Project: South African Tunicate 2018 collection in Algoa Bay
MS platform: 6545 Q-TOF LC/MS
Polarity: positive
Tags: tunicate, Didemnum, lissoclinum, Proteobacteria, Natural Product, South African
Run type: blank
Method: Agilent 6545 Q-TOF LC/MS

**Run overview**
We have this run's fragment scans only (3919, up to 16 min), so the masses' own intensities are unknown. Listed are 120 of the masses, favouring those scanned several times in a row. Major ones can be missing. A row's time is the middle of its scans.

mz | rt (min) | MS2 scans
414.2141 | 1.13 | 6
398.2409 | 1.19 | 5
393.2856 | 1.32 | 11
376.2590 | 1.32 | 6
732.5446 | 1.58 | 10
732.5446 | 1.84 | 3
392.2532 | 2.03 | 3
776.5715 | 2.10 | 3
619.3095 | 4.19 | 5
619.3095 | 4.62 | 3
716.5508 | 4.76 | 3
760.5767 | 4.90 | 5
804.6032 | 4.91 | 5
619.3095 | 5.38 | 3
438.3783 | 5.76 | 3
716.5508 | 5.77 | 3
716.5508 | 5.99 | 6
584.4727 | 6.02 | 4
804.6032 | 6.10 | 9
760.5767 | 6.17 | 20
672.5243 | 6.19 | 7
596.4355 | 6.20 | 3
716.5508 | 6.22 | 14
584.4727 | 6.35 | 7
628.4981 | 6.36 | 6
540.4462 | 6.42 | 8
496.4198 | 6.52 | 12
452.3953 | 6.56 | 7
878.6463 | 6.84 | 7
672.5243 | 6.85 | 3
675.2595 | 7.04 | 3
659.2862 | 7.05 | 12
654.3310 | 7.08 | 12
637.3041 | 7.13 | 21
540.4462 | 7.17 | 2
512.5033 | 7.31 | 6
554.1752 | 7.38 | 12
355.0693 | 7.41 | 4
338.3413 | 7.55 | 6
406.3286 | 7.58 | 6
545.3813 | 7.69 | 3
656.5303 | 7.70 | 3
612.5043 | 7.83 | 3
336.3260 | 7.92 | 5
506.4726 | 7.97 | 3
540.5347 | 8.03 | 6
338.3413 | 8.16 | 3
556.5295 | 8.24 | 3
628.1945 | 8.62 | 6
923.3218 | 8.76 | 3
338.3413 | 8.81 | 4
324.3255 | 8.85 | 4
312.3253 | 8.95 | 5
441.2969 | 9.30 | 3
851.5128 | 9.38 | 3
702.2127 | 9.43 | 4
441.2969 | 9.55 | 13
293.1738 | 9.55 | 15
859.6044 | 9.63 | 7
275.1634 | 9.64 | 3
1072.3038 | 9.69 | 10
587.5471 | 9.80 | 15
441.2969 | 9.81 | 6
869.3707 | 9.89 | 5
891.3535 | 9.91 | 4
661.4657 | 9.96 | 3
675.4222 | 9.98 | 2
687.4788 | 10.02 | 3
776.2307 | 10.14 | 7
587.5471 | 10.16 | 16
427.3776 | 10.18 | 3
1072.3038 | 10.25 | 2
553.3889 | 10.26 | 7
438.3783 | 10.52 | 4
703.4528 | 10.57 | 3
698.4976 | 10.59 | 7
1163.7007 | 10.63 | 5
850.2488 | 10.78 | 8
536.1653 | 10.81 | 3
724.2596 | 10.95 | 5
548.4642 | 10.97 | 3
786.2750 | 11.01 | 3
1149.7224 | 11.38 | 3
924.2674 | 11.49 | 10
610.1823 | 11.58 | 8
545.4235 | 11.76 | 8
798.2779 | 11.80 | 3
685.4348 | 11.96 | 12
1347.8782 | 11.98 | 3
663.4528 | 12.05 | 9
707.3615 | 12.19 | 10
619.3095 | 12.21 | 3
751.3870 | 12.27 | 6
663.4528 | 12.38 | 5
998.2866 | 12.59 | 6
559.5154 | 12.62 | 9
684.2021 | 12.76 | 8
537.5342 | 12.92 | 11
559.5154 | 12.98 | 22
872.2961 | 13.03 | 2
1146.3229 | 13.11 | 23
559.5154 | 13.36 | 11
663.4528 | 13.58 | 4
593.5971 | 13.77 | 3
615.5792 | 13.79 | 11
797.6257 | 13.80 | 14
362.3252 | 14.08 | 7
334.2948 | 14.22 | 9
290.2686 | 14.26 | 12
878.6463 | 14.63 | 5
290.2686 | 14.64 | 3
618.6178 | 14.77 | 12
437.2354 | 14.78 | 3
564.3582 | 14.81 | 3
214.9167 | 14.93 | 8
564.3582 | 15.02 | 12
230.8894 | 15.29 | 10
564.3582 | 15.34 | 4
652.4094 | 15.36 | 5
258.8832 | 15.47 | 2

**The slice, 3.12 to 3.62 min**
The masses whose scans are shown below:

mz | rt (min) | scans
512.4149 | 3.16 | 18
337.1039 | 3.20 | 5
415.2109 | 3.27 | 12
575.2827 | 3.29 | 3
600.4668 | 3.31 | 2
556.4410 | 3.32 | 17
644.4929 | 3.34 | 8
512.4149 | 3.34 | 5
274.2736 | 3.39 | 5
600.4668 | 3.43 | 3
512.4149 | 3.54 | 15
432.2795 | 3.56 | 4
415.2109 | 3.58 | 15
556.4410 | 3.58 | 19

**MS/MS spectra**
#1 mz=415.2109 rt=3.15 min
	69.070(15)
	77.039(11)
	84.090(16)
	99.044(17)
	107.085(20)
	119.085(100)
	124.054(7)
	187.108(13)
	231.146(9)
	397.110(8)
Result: Ion formula C24H31O6+; adduct and structure open. (p = 0.91).
Ranked candidates: 0.08 COCC(Cc1ccc(OC)c(OC)c1)C(COC)Cc1cc(OC)c2c(c1)OCO2 as [M+H-H2O]+; 0.04 Dimethyldibenzylidene sorbitol, Cc1ccc(C2OC3COC(c4ccc(C)c(C)c4)OC3C(C(O)CO)O2)cc1C as [M+H]+; 0.88 other
Peak assignments: 69.070 C5H9+; 77.039 C6H5+; 99.044 C5H7O2+; 107.085 C8H11+; 119.085 C9H11+

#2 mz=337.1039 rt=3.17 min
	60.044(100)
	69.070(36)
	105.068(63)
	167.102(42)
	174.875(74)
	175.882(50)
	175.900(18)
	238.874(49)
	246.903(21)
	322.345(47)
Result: By mass alone: 69.070 C5H9+, 60.044 C2H6NO+.

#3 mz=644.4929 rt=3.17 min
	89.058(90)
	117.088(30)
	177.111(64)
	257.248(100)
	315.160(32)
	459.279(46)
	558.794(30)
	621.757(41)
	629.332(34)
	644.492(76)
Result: Likely CCCCCCCCCCCCOCCOCCOCCOCCOCCOCCOCCOCCOCCOCCO or a close isomer (C32H66O11, [M+NH4]+).

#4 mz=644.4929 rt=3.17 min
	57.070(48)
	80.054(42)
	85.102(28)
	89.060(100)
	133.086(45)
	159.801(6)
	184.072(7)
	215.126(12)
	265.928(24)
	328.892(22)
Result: Ion C32H70NO11+, likely [M+NH4]+ of C32H66O11; structure open. (p = 0.74).
Ranked candidates for C32H66O11 [M+NH4]+: 0.46 CCCCCCCCCCCCOCCOCCOCCOCCOCCOCCOCCOCCOCCOCCO; 0.54 other
Peak assignments: 57.070 C4H9+; 85.102 C6H13+; 89.060 C4H9O2+; 133.086 C6H13O3+

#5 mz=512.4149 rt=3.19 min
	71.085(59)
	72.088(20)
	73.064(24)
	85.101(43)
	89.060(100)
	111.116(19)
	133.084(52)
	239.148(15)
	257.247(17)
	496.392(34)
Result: Ion C26H58NO8+, likely [M+NH4]+ of C26H54O8; structure open. (p = 0.74).
Ranked candidates for C26H54O8 [M+NH4]+: 0.46 Dodecylheptaglycol, CCCCCCCCCCCCOCCOCCOCCOCCOCCOCCOCCO; 0.54 other
Peak assignments: 71.085 C5H11+; 73.064 C4H9O+; 85.101 C6H13+; 89.060 C4H9O2+; 111.116 C8H15+; 239.148 C10H23O6+; 257.247 C16H33O2+

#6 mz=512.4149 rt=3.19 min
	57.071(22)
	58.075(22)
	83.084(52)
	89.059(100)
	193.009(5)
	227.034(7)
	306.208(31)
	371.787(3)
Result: Best ion formula, uncertain: C26H58NO8+.

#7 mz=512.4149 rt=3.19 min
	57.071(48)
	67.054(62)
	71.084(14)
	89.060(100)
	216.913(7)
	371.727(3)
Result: Tentatively Dodecylheptaglycol, CCCCCCCCCCCCOCCOCCOCCOCCOCCOCCOCCO or a related isomer (C26H54O8, [M+NH4]+). (p = 0.50).
Peak assignments: 67.054 C5H7+; 89.060 C4H9O2+

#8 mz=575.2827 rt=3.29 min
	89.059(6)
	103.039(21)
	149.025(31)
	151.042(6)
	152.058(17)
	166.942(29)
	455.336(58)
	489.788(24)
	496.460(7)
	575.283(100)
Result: By mass alone: 103.039 C4H7O3+, 89.059 C4H9O2+.

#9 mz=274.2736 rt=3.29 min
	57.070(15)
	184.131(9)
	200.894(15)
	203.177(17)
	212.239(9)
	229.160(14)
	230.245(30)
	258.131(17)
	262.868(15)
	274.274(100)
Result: Best ion formula, uncertain: C16H36NO2+.

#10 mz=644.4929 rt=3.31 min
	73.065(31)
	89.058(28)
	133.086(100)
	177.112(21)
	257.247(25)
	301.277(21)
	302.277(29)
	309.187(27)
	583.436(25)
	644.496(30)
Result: Best ion formula, uncertain: C32H70NO11+. (p = 0.82).
Peak assignments: 73.065 C4H9O+; 133.086 C6H13O3+; 177.112 C8H17O4+; 257.247 C16H33O2+; 301.277 C21H35N+•; 644.496 C32H70NO11+ precursor

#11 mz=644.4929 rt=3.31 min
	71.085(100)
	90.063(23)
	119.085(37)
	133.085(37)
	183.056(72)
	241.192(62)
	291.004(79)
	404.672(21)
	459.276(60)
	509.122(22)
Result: Best ion formula, uncertain: C32H70NO11+. This scan alone may not settle the call.

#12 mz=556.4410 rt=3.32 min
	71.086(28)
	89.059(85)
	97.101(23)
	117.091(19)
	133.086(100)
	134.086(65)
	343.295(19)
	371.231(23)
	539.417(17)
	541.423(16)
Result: Ion C28H62NO9+, likely [M+NH4]+ of C28H58O9; structure open. (p = 0.90).
Ranked candidates for C28H58O9 [M+NH4]+: 0.50 Octaethylene glycol monododecyl ether, CCCCCCCCCCCCOCCOCCOCCOCCOCCOCCOCCOCCO; 0.50 other
Peak assignments: 71.086 C5H11+; 89.059 C4H9O2+; 97.101 C7H13+; 117.091 C6H13O2+; 133.086 C6H13O3+; 539.417 C28H59O9+ loss of NH3

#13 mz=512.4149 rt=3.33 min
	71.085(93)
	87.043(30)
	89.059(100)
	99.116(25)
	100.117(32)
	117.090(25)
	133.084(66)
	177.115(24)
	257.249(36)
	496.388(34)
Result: Ion formula C26H58NO8+; adduct and structure open. (p = 0.96).
Peak assignments: 71.085 C5H11+; 89.059 C4H9O2+; 99.116 C7H15+; 177.115 C11H15NO+•; 257.249 C16H33O2+

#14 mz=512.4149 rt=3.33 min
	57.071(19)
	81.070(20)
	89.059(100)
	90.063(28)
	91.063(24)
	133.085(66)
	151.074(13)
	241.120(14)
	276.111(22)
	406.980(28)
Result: Ion C26H58NO8+, likely [M+NH4]+ of C26H54O8; structure open. This scan alone may not settle the call. (p = 0.77).
Ranked candidates for C26H54O8 [M+NH4]+: 0.35 Dodecylheptaglycol, CCCCCCCCCCCCOCCOCCOCCOCCOCCOCCOCCO; 0.03 CCCCCCCOCCOCCOCCOCCOCCOCCOCCOCCCCC; 0.03 CCCCCCOCCOCCOCCOCCOCCOCCOCCOCCCCCC; 0.59 other
Peak assignments: 57.071 C4H9+; 81.070 C6H9+; 89.059 C4H9O2+; 133.085 C6H13O3+

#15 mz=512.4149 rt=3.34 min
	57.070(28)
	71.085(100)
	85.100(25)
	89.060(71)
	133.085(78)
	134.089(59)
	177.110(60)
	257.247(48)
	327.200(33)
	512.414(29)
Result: Ion formula C26H58NO8+; adduct and structure open. This scan alone may not settle the call.

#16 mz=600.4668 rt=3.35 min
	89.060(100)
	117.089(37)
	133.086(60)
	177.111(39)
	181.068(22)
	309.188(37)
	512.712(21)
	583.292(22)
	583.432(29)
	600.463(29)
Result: Likely Polidocanol, CCCCCCCCCCCCOCCOCCOCCOCCOCCOCCOCCOCCOCCO or a close isomer (C30H62O10, [M+NH4]+).

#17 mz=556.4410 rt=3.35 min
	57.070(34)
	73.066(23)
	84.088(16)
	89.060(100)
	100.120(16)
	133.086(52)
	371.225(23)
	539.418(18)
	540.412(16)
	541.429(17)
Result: Ion C28H62NO9+, likely [M+NH4]+ of C28H58O9; structure open. (p = 1.00). Likely class: Organooxygen compounds.
Ranked candidates for C28H58O9 [M+NH4]+: 0.50 Octaethylene glycol monododecyl ether, CCCCCCCCCCCCOCCOCCOCCOCCOCCOCCOCCOCCO; 0.11 CCCCCCOCCOCCOCCOCCOCCOCCOCCOCCOCCCCCC; 0.39 other
Peak assignments: 57.070 C4H9+; 89.060 C4H9O2+; 133.086 C6H13O3+; 371.225 C16H35O9+; 540.412 C27H58NO9+ loss of CH4

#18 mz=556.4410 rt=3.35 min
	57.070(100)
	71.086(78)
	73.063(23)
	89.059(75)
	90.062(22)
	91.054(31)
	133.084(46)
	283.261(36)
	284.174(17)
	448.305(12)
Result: Tentatively Octaethylene glycol monododecyl ether, CCCCCCCCCCCCOCCOCCOCCOCCOCCOCCOCCOCCO or a related isomer (C28H58O9, [M+NH4]+). (p = 0.70).
Peak assignments: 57.070 C4H9+; 71.086 C5H11+; 89.059 C4H9O2+; 91.054 C7H7+

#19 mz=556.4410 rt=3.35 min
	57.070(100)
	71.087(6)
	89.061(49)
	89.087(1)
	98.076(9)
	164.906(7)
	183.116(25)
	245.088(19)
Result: Tentatively Octaethylene glycol monododecyl ether, CCCCCCCCCCCCOCCOCCOCCOCCOCCOCCOCCOCCO or a related isomer (C28H58O9, [M+NH4]+). (p = 0.69). Likely class: Organooxygen compounds.
Peak assignments: 57.070 C4H9+; 183.116 C14H15+; 245.088 C7H17O9+

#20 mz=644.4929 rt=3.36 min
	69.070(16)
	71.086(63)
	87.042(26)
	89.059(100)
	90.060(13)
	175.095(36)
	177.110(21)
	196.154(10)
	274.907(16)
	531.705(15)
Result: Likely CCCCCCCCCCCCOCCOCCOCCOCCOCCOCCOCCOCCOCCOCCO or a close isomer (C32H66O11, [M+NH4]+). (p = 0.72).
Peak assignments: 69.070 C5H9+; 71.086 C5H11+; 89.059 C4H9O2+

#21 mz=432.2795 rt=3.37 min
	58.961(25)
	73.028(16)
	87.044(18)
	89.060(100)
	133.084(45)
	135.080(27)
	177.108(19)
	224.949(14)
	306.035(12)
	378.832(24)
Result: Tentatively Nonaethylene glycol, OCCOCCOCCOCCOCCOCCOCCOCCOCCO (C18H38O10, [M+NH4]+). This scan alone may not settle the call. (p = 0.69).
Ranked candidates for C18H38O10 [M+NH4]+: 0.69 Nonaethylene glycol, OCCOCCOCCOCCOCCOCCOCCOCCOCCO; 0.31 other
Peak assignments: 73.028 C3H5O2+; 87.044 C4H7O2+; 89.060 C4H9O2+; 135.080 C9H11O+

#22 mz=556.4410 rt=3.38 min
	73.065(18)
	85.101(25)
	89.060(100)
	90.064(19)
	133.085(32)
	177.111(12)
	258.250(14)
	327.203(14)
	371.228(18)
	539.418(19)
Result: Likely Octaethylene glycol monododecyl ether, CCCCCCCCCCCCOCCOCCOCCOCCOCCOCCOCCOCCO or a close isomer (C28H58O9, [M+NH4]+). (p = 0.70).
Peak assignments: 73.065 C4H9O+; 85.101 C6H13+; 89.060 C4H9O2+; 327.203 C14H31O8+; 371.228 C16H35O9+; 539.418 C28H59O9+ loss of NH3

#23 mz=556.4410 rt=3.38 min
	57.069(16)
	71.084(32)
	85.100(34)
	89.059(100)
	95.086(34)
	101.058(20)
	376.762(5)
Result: Likely Octaethylene glycol monododecyl ether, CCCCCCCCCCCCOCCOCCOCCOCCOCCOCCOCCOCCO or a close isomer (C28H58O9, [M+NH4]+). (p = 0.71).
Peak assignments: 57.069 C4H9+; 85.100 C6H13+; 89.059 C4H9O2+; 95.086 C7H11+

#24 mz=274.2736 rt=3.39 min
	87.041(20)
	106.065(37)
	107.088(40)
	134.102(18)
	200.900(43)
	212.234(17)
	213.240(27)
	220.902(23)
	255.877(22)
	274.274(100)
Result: Best ion formula, uncertain: C16H36NO2+. Much of the strong signal is not assigned to this ion.

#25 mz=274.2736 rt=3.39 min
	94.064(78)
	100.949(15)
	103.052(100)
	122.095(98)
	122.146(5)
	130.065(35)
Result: Best ion formula, uncertain: C16H36NO2+.

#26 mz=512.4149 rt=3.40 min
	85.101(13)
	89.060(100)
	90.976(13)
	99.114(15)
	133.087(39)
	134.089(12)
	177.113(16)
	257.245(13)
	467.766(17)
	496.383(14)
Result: Ion C26H58NO8+, likely [M+NH4]+ of C26H54O8; structure open. (p = 0.74).
Ranked candidates for C26H54O8 [M+NH4]+: 0.29 Dodecylheptaglycol, CCCCCCCCCCCCOCCOCCOCCOCCOCCOCCOCCO; 0.03 CCCCCCOCCOCCOCCOCCOCCOCCOCCOCCCCCC; 0.68 other
Peak assignments: 85.101 C6H13+; 89.060 C4H9O2+; 133.087 C6H13O3+; 177.113 C8H17O4+; 496.383 C25H54NO8+ loss of CH4

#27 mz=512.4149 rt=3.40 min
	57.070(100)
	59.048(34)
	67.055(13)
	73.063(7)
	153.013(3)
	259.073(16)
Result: Ion C26H58NO8+, likely [M+NH4]+ of C26H54O8; structure open. This scan alone may not settle the call. (p = 0.74).
Ranked candidates for C26H54O8 [M+NH4]+: 0.31 Dodecylheptaglycol, CCCCCCCCCCCCOCCOCCOCCOCCOCCOCCOCCO; 0.69 other
Peak assignments: 57.070 C4H9+

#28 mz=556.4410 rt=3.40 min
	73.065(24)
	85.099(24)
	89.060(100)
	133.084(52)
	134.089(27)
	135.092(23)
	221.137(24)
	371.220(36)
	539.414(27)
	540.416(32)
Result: Ion C28H62NO9+, likely [M+NH4]+ of C28H58O9; structure open.

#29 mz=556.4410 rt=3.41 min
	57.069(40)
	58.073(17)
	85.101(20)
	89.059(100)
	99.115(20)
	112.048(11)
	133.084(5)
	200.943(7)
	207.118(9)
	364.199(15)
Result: Ion C28H62NO9+, likely [M+NH4]+ of C28H58O9; structure open. (p = 1.00). Likely class: Organooxygen compounds.
Ranked candidates for C28H58O9 [M+NH4]+: 0.45 Octaethylene glycol monododecyl ether, CCCCCCCCCCCCOCCOCCOCCOCCOCCOCCOCCOCCO; 0.07 CCCCCCOCCOCCOCCOCCOCCOCCOCCOCCOCCCCCC; 0.04 CCCCCCCOCCOCCOCCOCCOCCOCCOCCOCCOCCCCC; 0.44 other
Peak assignments: 85.101 C6H13+; 89.059 C4H9O2+

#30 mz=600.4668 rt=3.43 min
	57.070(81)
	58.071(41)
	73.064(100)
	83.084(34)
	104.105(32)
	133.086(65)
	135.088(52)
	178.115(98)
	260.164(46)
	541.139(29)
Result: Ion formula C30H66NO10+; adduct and structure open. (p = 0.95).
Peak assignments: 57.070 C4H9+; 73.064 C4H9O+; 133.086 C6H13O3+; 260.164 C16H22NO2+

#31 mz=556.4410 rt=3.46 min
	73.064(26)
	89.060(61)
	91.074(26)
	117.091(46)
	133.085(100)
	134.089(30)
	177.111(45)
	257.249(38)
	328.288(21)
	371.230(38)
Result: Ion C28H62NO9+, likely [M+NH4]+ of C28H58O9; structure open. (p = 1.00). Likely class: Organooxygen compounds.
Ranked candidates for C28H58O9 [M+NH4]+: 0.50 Octaethylene glycol monododecyl ether, CCCCCCCCCCCCOCCOCCOCCOCCOCCOCCOCCOCCO; 0.04 CCCCCCOCCOCCOCCOCCOCCOCCOCCOCCOCCCCCC; 0.46 other
Peak assignments: 73.064 C4H9O+; 89.060 C4H9O2+; 91.074 C4H11O2+; 117.091 C6H13O2+; 133.085 C6H13O3+

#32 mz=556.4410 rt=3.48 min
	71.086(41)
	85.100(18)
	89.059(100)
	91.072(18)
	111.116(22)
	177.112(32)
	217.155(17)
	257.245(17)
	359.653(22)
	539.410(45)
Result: Ion C28H62NO9+, likely [M+NH4]+ of C28H58O9; structure open. (p = 0.98). Likely class: Organooxygen compounds.
Ranked candidates for C28H58O9 [M+NH4]+: 0.50 Octaethylene glycol monododecyl ether, CCCCCCCCCCCCOCCOCCOCCOCCOCCOCCOCCOCCO; 0.05 CCCCCCOCCOCCOCCOCCOCCOCCOCCOCCOCCCCCC; 0.45 other
Peak assignments: 71.086 C5H11+; 85.100 C6H13+; 89.059 C4H9O2+; 111.116 C8H15+; 177.112 C8H17O4+

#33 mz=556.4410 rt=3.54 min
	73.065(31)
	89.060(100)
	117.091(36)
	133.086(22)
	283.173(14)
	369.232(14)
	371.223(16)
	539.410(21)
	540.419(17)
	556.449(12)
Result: Ion C28H62NO9+, likely [M+NH4]+ of C28H58O9; structure open. (p = 0.94). Likely class: Organooxygen compounds.
Ranked candidates for C28H58O9 [M+NH4]+: 0.50 Octaethylene glycol monododecyl ether, CCCCCCCCCCCCOCCOCCOCCOCCOCCOCCOCCOCCO; 0.08 CCCCCCCOCCOCCOCCOCCOCCOCCOCCOCCOCCCCC; 0.04 CCCCCCOCCOCCOCCOCCOCCOCCOCCOCCOCCCCCC; 0.38 other
Peak assignments: 73.065 C4H9O+; 89.060 C4H9O2+; 117.091 C6H13O2+; 133.086 C6H13O3+

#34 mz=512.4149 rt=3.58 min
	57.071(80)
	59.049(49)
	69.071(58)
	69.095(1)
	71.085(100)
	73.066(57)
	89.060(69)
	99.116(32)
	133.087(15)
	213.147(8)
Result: Ion C26H58NO8+, likely [M+NH4]+ of C26H54O8; structure open. (p = 0.92).
Ranked candidates for C26H54O8 [M+NH4]+: 0.18 CCCCCCCCOCC(C)OCC(C)OCC(C)OCC(C)OCCOCCOCCO (in silico); 0.05 Dodecylheptaglycol, CCCCCCCCCCCCOCCOCCOCCOCCOCCOCCOCCO; 0.77 other
Peak assignments: 57.071 C4H9+; 59.049 C3H7O+; 71.085 C5H11+; 89.060 C4H9O2+; 99.116 C7H15+; 213.147 C12H21O3+

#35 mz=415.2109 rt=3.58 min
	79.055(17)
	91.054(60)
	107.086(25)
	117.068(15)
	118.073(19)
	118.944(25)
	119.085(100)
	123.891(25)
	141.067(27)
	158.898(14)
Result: Ion formula C24H31O6+; adduct and structure open. (p = 0.93).
Ranked candidates: 0.24 Schizandrin, COc1cc2c(c(OC)c1OC)-c1c(cc(OC)c(OC)c1OC)CC(C)(O)C(C)C2 as [M+H-H2O]+; 0.09 CCc1ccc(C2OC3COC(c4ccc(CC)cc4)OC3C(C(O)CO)O2)cc1 as [M+H]+; 0.67 other
Peak assignments: 79.055 C6H7+; 91.054 C7H7+; 119.085 C9H11+

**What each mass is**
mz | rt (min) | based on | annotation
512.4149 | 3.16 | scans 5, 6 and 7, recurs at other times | tentatively Dodecylheptaglycol or an isomer, C26H54O8 [M+NH4]+, usually a lab contaminant (perhaps background, or a peak's tail)
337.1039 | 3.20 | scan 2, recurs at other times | unknown (perhaps background, or a peak's tail)
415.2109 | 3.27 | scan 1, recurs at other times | C24H31O6+ (perhaps background, or a peak's tail)
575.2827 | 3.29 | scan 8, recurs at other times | unknown (perhaps background, or a peak's tail)
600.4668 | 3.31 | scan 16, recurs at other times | likely Polidocanol or an isomer, C30H62O10 [M+NH4]+, usually a lab contaminant (perhaps background, or a peak's tail)
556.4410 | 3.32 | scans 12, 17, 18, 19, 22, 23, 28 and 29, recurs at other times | likely Octaethylene glycol monododecyl ether or an isomer, C28H58O9 [M+NH4]+, usually a lab contaminant (perhaps background, or a peak's tail)
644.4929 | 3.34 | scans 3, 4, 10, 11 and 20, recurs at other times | likely CCCCCCCCCCCCOCCOCCOCCOCCOCCOCCOCCOCCOCCOCCO or an isomer, C32H66O11 [M+NH4]+, usually a lab contaminant (perhaps background, or a peak's tail)
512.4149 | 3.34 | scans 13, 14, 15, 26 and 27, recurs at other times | probably C26H54O8 [M+NH4]+ (perhaps background, or a peak's tail)
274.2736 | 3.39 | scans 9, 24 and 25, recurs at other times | tentatively C16H36NO2+ (perhaps background, or a peak's tail)
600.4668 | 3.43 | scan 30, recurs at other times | C30H66NO10+ (perhaps background, or a peak's tail)
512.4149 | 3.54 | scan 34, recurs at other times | probably C26H54O8 [M+NH4]+ (perhaps background, or a peak's tail)
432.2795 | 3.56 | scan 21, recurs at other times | tentatively Nonaethylene glycol, C18H38O10 [M+NH4]+, usually a lab contaminant (perhaps background, or a peak's tail)
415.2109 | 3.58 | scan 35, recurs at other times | C24H31O6+ (perhaps background, or a peak's tail)
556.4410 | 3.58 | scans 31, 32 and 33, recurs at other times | probably C28H58O9 [M+NH4]+ (perhaps background, or a peak's tail)